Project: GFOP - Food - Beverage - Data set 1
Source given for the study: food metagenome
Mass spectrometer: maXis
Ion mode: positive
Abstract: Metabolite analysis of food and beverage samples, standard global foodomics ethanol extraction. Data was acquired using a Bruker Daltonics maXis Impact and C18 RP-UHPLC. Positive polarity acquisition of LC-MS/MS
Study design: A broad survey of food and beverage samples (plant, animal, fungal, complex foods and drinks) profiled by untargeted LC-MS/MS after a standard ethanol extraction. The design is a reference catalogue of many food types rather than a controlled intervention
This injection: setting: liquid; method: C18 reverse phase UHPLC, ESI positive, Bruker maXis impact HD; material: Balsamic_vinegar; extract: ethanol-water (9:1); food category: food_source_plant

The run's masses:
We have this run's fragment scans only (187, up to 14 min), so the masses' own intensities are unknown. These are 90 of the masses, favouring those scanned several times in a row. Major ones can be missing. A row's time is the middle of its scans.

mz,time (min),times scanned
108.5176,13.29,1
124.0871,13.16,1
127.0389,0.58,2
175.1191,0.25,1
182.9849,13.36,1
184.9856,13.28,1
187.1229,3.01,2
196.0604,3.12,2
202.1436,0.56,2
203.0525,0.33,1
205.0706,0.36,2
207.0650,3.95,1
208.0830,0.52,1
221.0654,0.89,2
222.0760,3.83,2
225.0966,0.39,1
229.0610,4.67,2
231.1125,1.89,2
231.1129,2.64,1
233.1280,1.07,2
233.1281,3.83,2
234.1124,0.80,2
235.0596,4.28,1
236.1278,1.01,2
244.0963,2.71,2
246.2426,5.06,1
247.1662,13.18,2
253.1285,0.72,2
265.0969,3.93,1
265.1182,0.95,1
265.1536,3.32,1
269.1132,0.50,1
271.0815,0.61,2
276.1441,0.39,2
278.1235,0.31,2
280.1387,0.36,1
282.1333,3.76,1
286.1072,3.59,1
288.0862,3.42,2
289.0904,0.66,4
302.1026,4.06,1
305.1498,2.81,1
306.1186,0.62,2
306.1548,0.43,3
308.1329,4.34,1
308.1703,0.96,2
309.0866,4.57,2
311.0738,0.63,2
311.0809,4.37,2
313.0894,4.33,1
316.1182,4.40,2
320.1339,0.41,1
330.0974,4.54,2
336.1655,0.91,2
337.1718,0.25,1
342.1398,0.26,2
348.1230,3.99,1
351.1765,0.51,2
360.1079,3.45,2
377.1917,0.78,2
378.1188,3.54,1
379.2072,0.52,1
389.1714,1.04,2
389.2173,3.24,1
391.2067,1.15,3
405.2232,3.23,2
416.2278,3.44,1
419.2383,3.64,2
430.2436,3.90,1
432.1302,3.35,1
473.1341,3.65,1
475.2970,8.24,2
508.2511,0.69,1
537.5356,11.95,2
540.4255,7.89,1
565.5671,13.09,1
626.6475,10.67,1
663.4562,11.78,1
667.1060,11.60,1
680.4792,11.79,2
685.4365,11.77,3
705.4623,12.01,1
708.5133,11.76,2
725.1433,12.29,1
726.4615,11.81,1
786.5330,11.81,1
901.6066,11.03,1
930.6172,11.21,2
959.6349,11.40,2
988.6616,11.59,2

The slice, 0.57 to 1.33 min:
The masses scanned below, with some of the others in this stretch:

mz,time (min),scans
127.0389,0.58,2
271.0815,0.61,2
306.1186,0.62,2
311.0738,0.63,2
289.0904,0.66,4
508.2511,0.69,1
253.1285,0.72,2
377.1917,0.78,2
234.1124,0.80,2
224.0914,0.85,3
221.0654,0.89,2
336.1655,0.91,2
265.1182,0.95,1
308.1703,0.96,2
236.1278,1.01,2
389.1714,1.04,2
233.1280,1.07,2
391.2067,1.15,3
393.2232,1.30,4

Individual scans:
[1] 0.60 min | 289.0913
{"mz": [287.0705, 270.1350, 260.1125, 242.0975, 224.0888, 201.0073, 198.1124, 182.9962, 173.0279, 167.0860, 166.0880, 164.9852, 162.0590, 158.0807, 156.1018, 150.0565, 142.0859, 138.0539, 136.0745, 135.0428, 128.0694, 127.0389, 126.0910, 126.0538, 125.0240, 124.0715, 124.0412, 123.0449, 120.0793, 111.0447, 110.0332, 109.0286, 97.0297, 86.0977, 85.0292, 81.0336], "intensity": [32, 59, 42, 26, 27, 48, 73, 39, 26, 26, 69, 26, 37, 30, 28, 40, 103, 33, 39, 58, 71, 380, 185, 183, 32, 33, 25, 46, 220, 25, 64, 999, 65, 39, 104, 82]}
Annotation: Losses from the precursor: C6H10O5 to 127.0389, C6H12O6 to 109.0286. By mass alone: 85.0292 C4H5O2+.

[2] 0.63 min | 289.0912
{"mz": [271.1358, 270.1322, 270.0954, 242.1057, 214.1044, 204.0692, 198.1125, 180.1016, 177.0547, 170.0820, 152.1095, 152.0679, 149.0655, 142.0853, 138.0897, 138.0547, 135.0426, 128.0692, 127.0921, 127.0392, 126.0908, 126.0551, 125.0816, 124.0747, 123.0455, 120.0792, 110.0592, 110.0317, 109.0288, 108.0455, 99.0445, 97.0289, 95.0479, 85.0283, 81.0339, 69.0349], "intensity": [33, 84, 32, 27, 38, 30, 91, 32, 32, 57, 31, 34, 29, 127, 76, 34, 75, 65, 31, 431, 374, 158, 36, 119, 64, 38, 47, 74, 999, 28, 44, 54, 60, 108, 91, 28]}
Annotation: Composition C12H17O8+; not identified further. A better scan would help confirm this.
Fragment ions: 81.0339 C5H5O+; 85.0283 C4H5O2+; 97.0289 C5H5O2+; 99.0445 C5H7O2+; 109.0288 C6H5O2+; 127.0392 C6H7O3+

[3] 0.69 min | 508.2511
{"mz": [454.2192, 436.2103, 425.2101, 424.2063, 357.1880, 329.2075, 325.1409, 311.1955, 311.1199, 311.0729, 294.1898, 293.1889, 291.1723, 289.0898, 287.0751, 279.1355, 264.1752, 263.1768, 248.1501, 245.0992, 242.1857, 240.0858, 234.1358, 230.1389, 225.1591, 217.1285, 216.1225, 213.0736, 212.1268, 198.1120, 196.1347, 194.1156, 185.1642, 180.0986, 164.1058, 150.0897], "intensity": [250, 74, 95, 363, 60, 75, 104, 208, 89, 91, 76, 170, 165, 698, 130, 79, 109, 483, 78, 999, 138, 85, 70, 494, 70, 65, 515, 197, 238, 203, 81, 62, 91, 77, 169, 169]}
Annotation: Losses from the precursor: 3 H2O to 454.2192.

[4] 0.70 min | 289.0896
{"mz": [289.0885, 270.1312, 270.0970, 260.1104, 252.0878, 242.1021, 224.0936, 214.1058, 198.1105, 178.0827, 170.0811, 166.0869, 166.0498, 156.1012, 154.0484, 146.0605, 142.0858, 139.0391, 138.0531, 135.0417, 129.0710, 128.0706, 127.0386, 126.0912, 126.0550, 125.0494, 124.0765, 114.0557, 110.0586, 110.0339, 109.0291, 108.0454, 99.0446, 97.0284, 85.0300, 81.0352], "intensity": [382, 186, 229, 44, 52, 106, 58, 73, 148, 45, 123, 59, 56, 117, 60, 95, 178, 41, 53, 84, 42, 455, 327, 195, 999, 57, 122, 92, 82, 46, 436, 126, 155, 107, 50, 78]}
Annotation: By mass alone: 124.0765 C7H10NO+, 114.0557 C5H8NO2+, 109.0291 C6H5O2+, 99.0446 C5H7O2+.

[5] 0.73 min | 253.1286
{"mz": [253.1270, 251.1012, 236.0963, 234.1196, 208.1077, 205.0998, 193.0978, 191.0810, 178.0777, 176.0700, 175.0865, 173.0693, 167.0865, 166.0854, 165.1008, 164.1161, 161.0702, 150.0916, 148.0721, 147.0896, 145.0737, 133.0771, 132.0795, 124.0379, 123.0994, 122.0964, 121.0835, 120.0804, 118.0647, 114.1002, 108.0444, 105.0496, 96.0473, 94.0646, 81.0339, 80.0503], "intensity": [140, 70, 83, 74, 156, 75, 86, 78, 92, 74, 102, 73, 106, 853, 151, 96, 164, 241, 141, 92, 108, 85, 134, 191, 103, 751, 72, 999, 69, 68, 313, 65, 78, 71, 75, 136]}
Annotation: C11H17N4O3+; most likely C11H16N4O3 as [M+H]+. No structure assigned.
Fragment ions: 80.0503 C5H6N+; 81.0339 C5H5O+; 94.0646 C6H8N+; 108.0444 C6H6NO+; 118.0647 C8H8N+; 120.0804 C8H10N+; 122.0964 C8H12N+; 124.0379 C4H4N4O+•; 148.0721 C4H10N3O3+; 150.0916 C9H12NO+; 161.0702 C9H9N2O+ (C2H8N2O2 lost); 166.0854 C9H12NO2+ (C2H5N3O lost); 175.0865 C10H11N2O+ (CH6N2O2 lost); 176.0700 C10H10NO2+ (CH7N3O lost); 191.0810 C10H11N2O2+ (CH6N2O lost); 193.0978 C10H13N2O2+ (CH4N2O lost); 208.1077 C10H14N3O2+ (CH3NO lost); 253.1270 precursor

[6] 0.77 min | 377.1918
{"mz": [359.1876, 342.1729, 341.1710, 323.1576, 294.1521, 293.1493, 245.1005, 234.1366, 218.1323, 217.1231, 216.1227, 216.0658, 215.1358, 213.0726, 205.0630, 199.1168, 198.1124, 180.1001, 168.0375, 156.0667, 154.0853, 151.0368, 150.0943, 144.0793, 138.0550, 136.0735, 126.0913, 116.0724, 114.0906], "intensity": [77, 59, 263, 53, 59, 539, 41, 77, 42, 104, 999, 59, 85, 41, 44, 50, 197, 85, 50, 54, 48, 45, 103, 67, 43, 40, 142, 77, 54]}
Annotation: C16H29N2O8+; most likely C16H28N2O8 as [M+H]+. No structure assigned.
Ranked candidates for C16H28N2O8 [M+H]+: CC(C)C(NCC(=O)C(O)C(O)C(O)CO)C(=O)N1CCCC1C(=O)O (in silico): 14%; other: 86%
Fragment ions: 114.0906 C6H12NO+; 126.0913 C7H12NO+; 138.0550 C7H8NO2+; 154.0853 C8H12NO2+; 198.1124 C10H16NO3+; 213.0726 C5H13N2O7+; 216.1227 C10H18NO4+; 217.1231 C14H17O2+; 245.1005 C11H17O6+; 293.1493 C15H21N2O4+; 341.1710 C16H25N2O6+ (2 H2O lost)

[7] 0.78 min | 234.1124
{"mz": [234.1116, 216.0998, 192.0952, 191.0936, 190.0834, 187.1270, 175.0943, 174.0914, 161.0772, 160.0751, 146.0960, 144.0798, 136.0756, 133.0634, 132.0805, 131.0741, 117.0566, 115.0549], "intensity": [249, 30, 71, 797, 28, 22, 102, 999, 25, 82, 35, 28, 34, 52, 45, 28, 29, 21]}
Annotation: Composition C13H16NO3+; not identified further.
Fragment ions: 132.0805 C9H10N+; 160.0751 C10H10NO+ (C3H6O2 lost); 174.0914 C11H12NO+ (C2H4O2 lost); 191.0936 C11H13NO2+•; 234.1116 precursor

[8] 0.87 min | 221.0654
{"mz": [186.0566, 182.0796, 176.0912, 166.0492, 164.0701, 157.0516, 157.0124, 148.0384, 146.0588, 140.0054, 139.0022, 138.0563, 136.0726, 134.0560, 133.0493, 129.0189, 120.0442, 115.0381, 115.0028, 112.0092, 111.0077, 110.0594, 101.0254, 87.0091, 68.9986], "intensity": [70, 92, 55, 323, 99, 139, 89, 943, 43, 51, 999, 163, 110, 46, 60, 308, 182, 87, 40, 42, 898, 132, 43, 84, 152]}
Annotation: C8H13O7+; most likely C8H12O7 as [M+H]+. No structure assigned. Class: Carboxylic acids and derivatives.
Ranked candidates for C8H12O7 [M+H]+: 2-(2-ethoxy-2-oxoethyl)-2-hydroxybutanedioic acid, CCOC(=O)CC(O)(CC(=O)O)C(=O)O: 18%; 3-ethoxycarbonyl-3-hydroxypentanedioic acid, CCOC(=O)C(O)(CC(=O)O)CC(=O)O: 4%; other: 78%
Fragment ions: 111.0077 C5H3O3+; 115.0028 C4H3O4+; 115.0381 C5H7O3+; 129.0189 C5H5O4+ (C3H8O3 lost); 133.0493 C5H9O4+ (C3H4O3 lost); 157.0124 C6H5O5+

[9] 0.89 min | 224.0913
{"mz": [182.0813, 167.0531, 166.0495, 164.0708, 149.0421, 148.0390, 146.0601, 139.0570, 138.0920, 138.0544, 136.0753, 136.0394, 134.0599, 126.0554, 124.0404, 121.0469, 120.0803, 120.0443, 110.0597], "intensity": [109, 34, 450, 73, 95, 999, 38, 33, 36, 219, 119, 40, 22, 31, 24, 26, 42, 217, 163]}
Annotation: C11H14NO4+; most likely C11H13NO4 as [M+H]+. No structure assigned.
Fragment ions: 110.0597 C6H8NO+; 120.0443 C7H6NO+; 120.0803 C8H10N+; 136.0394 C7H6NO2+ (C4H8O2 lost); 136.0753 C8H10NO+ (C3H4O3 lost); 138.0544 C7H8NO2+ (C4H6O2 lost); 148.0390 C8H6NO2+ (C3H8O2 lost); 164.0708 C9H10NO2+ (C2H4O2 lost); 166.0495 C8H8NO3+ (C3H6O lost); 182.0813 C9H12NO3+ (C2H2O lost)

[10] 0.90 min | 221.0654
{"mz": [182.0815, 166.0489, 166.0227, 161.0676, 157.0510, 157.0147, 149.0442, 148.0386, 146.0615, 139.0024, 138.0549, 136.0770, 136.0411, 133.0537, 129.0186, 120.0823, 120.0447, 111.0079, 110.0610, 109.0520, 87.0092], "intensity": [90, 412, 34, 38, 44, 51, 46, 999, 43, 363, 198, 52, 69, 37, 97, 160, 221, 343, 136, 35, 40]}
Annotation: No annotation.

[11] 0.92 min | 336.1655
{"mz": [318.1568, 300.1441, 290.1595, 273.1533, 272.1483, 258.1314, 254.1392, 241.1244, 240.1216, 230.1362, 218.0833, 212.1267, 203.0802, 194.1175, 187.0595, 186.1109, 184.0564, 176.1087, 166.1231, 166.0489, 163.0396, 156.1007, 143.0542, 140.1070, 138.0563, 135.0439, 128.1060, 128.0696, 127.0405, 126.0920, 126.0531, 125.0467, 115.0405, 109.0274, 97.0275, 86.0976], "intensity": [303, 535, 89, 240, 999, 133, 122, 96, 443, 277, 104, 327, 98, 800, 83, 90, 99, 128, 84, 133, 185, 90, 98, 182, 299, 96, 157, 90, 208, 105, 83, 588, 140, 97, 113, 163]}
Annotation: C14H26NO8+; most likely C14H25NO8 as [M+H]+. No structure assigned.
Fragment ions: 97.0275 C5H5O2+; 109.0274 C6H5O2+; 125.0467 C6H7NO2+•; 126.0920 C7H12NO+; 128.0696 C6H10NO2+; 128.1060 C7H14NO+; 135.0439 C8H7O2+; 140.1070 C8H14NO+; 163.0396 C9H7O3+; 166.0489 C8H8NO3+; 166.1231 C10H16NO+; 187.0595 C8H11O5+; 194.1175 C11H16NO2+; 240.1216 C12H18NO4+; 254.1392 C13H20NO4+; 272.1483 C13H22NO5+ (CH2O2 + H2O lost); 290.1595 C13H24NO6+ (CH2O2 lost); 300.1441 C14H22NO6+ (2 H2O lost)

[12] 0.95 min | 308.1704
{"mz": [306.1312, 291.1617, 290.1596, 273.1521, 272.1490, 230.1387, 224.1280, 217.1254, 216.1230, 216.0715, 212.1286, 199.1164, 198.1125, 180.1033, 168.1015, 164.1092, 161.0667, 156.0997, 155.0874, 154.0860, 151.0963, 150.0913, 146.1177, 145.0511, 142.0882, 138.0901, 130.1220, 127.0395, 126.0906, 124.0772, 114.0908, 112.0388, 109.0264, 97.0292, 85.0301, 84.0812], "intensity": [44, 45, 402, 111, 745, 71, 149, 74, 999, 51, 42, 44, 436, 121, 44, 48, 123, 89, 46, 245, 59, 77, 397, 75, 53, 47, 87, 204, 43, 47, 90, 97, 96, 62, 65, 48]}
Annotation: C13H26NO7+; most likely C13H25NO7 as [M+H]+. No structure assigned. Class: Carboxylic acids and derivatives.
Fragment ions: 84.0812 C5H10N+; 97.0292 C5H5O2+; 112.0388 C5H6NO2+; 114.0908 C6H12NO+; 126.0906 C7H12NO+; 127.0395 C6H7O3+; 130.1220 C7H16NO+; 146.1177 C7H16NO2+; 150.0913 C9H12NO+; 151.0963 C6H15O4+; 154.0860 C8H12NO2+; 168.1015 C9H14NO2+; 198.1125 C10H16NO3+; 212.1286 C11H18NO3+; 216.1230 C10H18NO4+ (C3H8O3 lost); 224.1280 C12H18NO3+; 230.1387 C11H20NO4+ (C2H6O3 lost); 272.1490 C13H22NO5+ (2 H2O lost); 290.1596 C13H24NO6+ (H2O lost)

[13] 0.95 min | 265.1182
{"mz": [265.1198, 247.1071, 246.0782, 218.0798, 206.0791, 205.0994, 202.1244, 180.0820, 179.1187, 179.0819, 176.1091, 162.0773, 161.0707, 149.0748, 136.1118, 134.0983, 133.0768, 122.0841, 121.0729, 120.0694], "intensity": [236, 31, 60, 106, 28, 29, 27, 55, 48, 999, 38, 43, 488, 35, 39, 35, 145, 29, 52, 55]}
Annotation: C13H17N2O4+; most likely C13H16N2O4 as [M+H]+. No structure assigned.
Fragment ions: 133.0768 C8H9N2+; 161.0707 C9H9N2O+; 179.0819 C9H11N2O2+ (C4H6O2 lost); 179.1187 C10H15N2O+ (C3H2O3 lost); 218.0798 C12H12NO3+ (CH5NO lost); 265.1198 precursor

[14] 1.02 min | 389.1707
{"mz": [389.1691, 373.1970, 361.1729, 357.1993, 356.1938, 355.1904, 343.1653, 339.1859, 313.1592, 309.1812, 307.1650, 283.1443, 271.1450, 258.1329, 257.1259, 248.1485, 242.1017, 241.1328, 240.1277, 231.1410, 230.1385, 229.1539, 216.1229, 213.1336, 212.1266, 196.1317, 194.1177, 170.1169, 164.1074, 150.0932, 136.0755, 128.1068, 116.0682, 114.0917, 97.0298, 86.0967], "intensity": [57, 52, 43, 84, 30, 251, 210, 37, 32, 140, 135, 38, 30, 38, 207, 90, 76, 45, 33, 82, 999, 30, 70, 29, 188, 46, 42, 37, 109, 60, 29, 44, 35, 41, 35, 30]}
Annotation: Losses from the precursor: CH2O2 to 343.1653. By mass alone: 164.1074 C10H14NO+.

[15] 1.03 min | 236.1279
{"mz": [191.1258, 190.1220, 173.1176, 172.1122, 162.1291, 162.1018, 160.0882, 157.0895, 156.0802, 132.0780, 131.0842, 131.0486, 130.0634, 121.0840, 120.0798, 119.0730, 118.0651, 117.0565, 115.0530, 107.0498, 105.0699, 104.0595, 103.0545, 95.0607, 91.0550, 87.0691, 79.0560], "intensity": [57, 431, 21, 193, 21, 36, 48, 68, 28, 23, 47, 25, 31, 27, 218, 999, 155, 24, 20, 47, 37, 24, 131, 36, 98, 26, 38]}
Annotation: C13H18NO3+; most likely C13H17NO3 as [M+H]+. No structure assigned. Class: Carboxylic acids and derivatives.
Ranked candidates for C13H17NO3 [M+H]+: CC(=O)C(C)NC(Cc1ccccc1)C(=O)O (in silico): 19%; other: 81%
Fragment ions: 91.0550 C7H7+; 103.0545 C8H7+; 107.0498 C7H7O+; 118.0651 C8H8N+; 119.0730 C8H9N+•; 120.0798 C8H10N+; 172.1122 C12H14N+ (CH2O2 + H2O lost); 190.1220 C12H16NO+ (CH2O2 lost)

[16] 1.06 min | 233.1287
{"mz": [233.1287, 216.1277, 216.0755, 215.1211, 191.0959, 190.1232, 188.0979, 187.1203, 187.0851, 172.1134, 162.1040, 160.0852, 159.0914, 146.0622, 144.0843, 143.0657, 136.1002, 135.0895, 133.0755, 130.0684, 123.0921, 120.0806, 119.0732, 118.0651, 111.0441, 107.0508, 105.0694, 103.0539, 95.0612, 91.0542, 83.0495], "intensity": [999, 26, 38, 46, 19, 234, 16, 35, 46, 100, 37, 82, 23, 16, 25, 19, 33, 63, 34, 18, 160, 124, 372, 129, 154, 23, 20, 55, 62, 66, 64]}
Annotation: Composition C13H17N2O2+; not identified further.
Fragment ions: 83.0495 C5H7O+; 91.0542 C7H7+; 95.0612 C5H7N2+; 103.0539 C8H7+; 105.0694 C8H9+; 111.0441 C6H7O2+; 118.0651 C8H8N+; 119.0732 C8H9N+•; 120.0806 C8H10N+; 123.0921 C7H11N2+; 133.0755 C8H9N2+; 159.0914 C10H11N2+ (C3H6O2 lost); 190.1232 C12H16NO+ (HNCO lost); 233.1287 precursor

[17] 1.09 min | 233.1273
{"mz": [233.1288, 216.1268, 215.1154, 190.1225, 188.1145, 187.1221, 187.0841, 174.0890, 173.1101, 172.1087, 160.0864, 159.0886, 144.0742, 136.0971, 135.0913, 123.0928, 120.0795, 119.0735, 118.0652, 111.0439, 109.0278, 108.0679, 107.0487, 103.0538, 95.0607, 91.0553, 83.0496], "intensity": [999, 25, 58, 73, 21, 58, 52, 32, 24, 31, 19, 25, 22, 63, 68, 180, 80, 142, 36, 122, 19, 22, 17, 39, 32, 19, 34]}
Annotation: Composition C13H17N2O2+; not identified further.
Fragment ions: 83.0496 C5H7O+; 95.0607 C5H7N2+; 103.0538 C8H7+; 107.0487 C7H7O+; 108.0679 C6H8N2+•; 109.0278 C6H5O2+; 111.0439 C6H7O2+; 118.0652 C8H8N+; 119.0735 C8H9N+•; 135.0913 C8H11N2+ (C5H6O2 lost); 187.1221 C12H15N2+ (CH2O2 lost); 190.1225 C12H16NO+ (HNCO lost); 216.1268 C13H16N2O+•; 233.1288 precursor

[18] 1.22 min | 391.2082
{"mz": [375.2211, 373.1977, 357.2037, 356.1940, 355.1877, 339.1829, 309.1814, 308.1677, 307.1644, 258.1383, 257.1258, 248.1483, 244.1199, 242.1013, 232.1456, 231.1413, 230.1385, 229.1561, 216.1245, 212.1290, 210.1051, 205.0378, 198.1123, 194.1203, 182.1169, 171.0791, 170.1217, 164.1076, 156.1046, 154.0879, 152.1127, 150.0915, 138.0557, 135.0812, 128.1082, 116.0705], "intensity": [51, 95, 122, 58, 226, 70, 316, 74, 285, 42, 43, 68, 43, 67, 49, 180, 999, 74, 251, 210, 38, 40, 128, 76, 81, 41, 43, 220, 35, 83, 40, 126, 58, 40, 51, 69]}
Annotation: C17H31N2O8+; most likely C17H30N2O8 as [M+H]+. No structure assigned. Class: Carboxylic acids and derivatives.
Ranked candidates for C17H30N2O8 [M+H]+: CC(C)CC(NCC(=O)C(O)C(O)C(O)CO)C(=O)N1CCCC1C(=O)O (in silico): 17%; CCC(C)C(NCC(=O)C(O)C(O)C(O)CO)C(=O)N1CCCC1C(=O)O (in silico): 3%; other: 80%
Fragment ions: 116.0705 C5H10NO2+; 135.0812 C9H11O+; 138.0557 C7H8NO2+; 150.0915 C9H12NO+; 164.1076 C10H14NO+; 182.1169 C10H16NO2+; 198.1123 C10H16NO3+; 212.1290 C11H18NO3+; 229.1561 C11H21N2O3+; 230.1385 C11H20NO4+; 242.1013 C11H16NO5+; 248.1483 C11H22NO5+; 307.1644 C16H23N2O4+; 309.1814 C16H25N2O4+; 355.1877 C17H27N2O6+ (2 H2O lost); 373.1977 C17H29N2O7+ (H2O lost)

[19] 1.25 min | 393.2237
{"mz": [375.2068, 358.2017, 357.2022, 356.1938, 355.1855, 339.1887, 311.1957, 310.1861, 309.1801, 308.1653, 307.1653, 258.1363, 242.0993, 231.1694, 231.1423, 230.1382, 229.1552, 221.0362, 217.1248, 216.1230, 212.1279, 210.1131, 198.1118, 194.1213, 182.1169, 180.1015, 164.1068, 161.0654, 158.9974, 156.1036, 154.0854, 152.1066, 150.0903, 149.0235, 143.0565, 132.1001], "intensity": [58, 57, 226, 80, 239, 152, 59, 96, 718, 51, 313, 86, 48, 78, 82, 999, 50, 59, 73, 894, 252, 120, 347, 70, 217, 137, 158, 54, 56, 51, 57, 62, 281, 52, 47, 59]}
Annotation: C17H33N2O8+; most likely C17H32N2O8 as [M+H]+. No structure assigned. Class: Carboxylic acids and derivatives.
Fragment ions: 149.0235 C8H5O3+; 150.0903 C9H12NO+; 152.1066 C9H14NO+; 154.0854 C8H12NO2+; 164.1068 C10H14NO+; 180.1015 C10H14NO2+; 182.1169 C10H16NO2+; 198.1118 C10H16NO3+; 210.1131 C11H16NO3+; 212.1279 C11H18NO3+; 216.1230 C10H18NO4+; 229.1552 C11H21N2O3+; 230.1382 C11H20NO4+; 231.1694 C11H23N2O3+; 307.1653 C16H23N2O4+; 309.1801 C16H25N2O4+; 311.1957 C16H27N2O4+; 357.2022 C17H29N2O6+ (2 H2O lost)

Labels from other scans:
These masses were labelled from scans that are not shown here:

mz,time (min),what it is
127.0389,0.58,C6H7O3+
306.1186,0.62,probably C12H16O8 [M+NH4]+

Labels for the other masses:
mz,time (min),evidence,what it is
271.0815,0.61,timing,probably [M+H-H2O]+ of the molecule that gives 306.1186 (C12H16O8)
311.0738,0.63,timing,probably [M+Na]+ of the molecule that gives 306.1186 (C12H16O8)
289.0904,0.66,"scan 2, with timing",probably [M+H]+ of the molecule that gives 306.1186 (C12H16O8)
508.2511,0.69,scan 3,unknown
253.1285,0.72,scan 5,probably C11H16N4O3 [M+H]+
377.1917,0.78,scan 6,probably C16H28N2O8 [M+H]+
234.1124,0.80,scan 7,C13H16NO3+
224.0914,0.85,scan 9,probably C11H13NO4 [M+H]+
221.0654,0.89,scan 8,probably C8H12O7 [M+H]+
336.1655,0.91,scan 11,probably C14H25NO8 [M+H]+
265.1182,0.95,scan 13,probably C13H16N2O4 [M+H]+
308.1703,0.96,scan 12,probably C13H25NO7 [M+H]+
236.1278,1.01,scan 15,probably C13H17NO3 [M+H]+
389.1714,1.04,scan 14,unknown
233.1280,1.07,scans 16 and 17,C13H17N2O2+
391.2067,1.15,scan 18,probably C17H30N2O8 [M+H]+
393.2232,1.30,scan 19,probably C17H32N2O8 [M+H]+

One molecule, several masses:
- At 0.62 min, 4 masses probably come from one molecule, C12H16O8: 306.1186 [M+NH4]+, 289.0904 [M+H]+, 311.0738 [M+Na]+ and 271.0815 [M+H-H2O]+.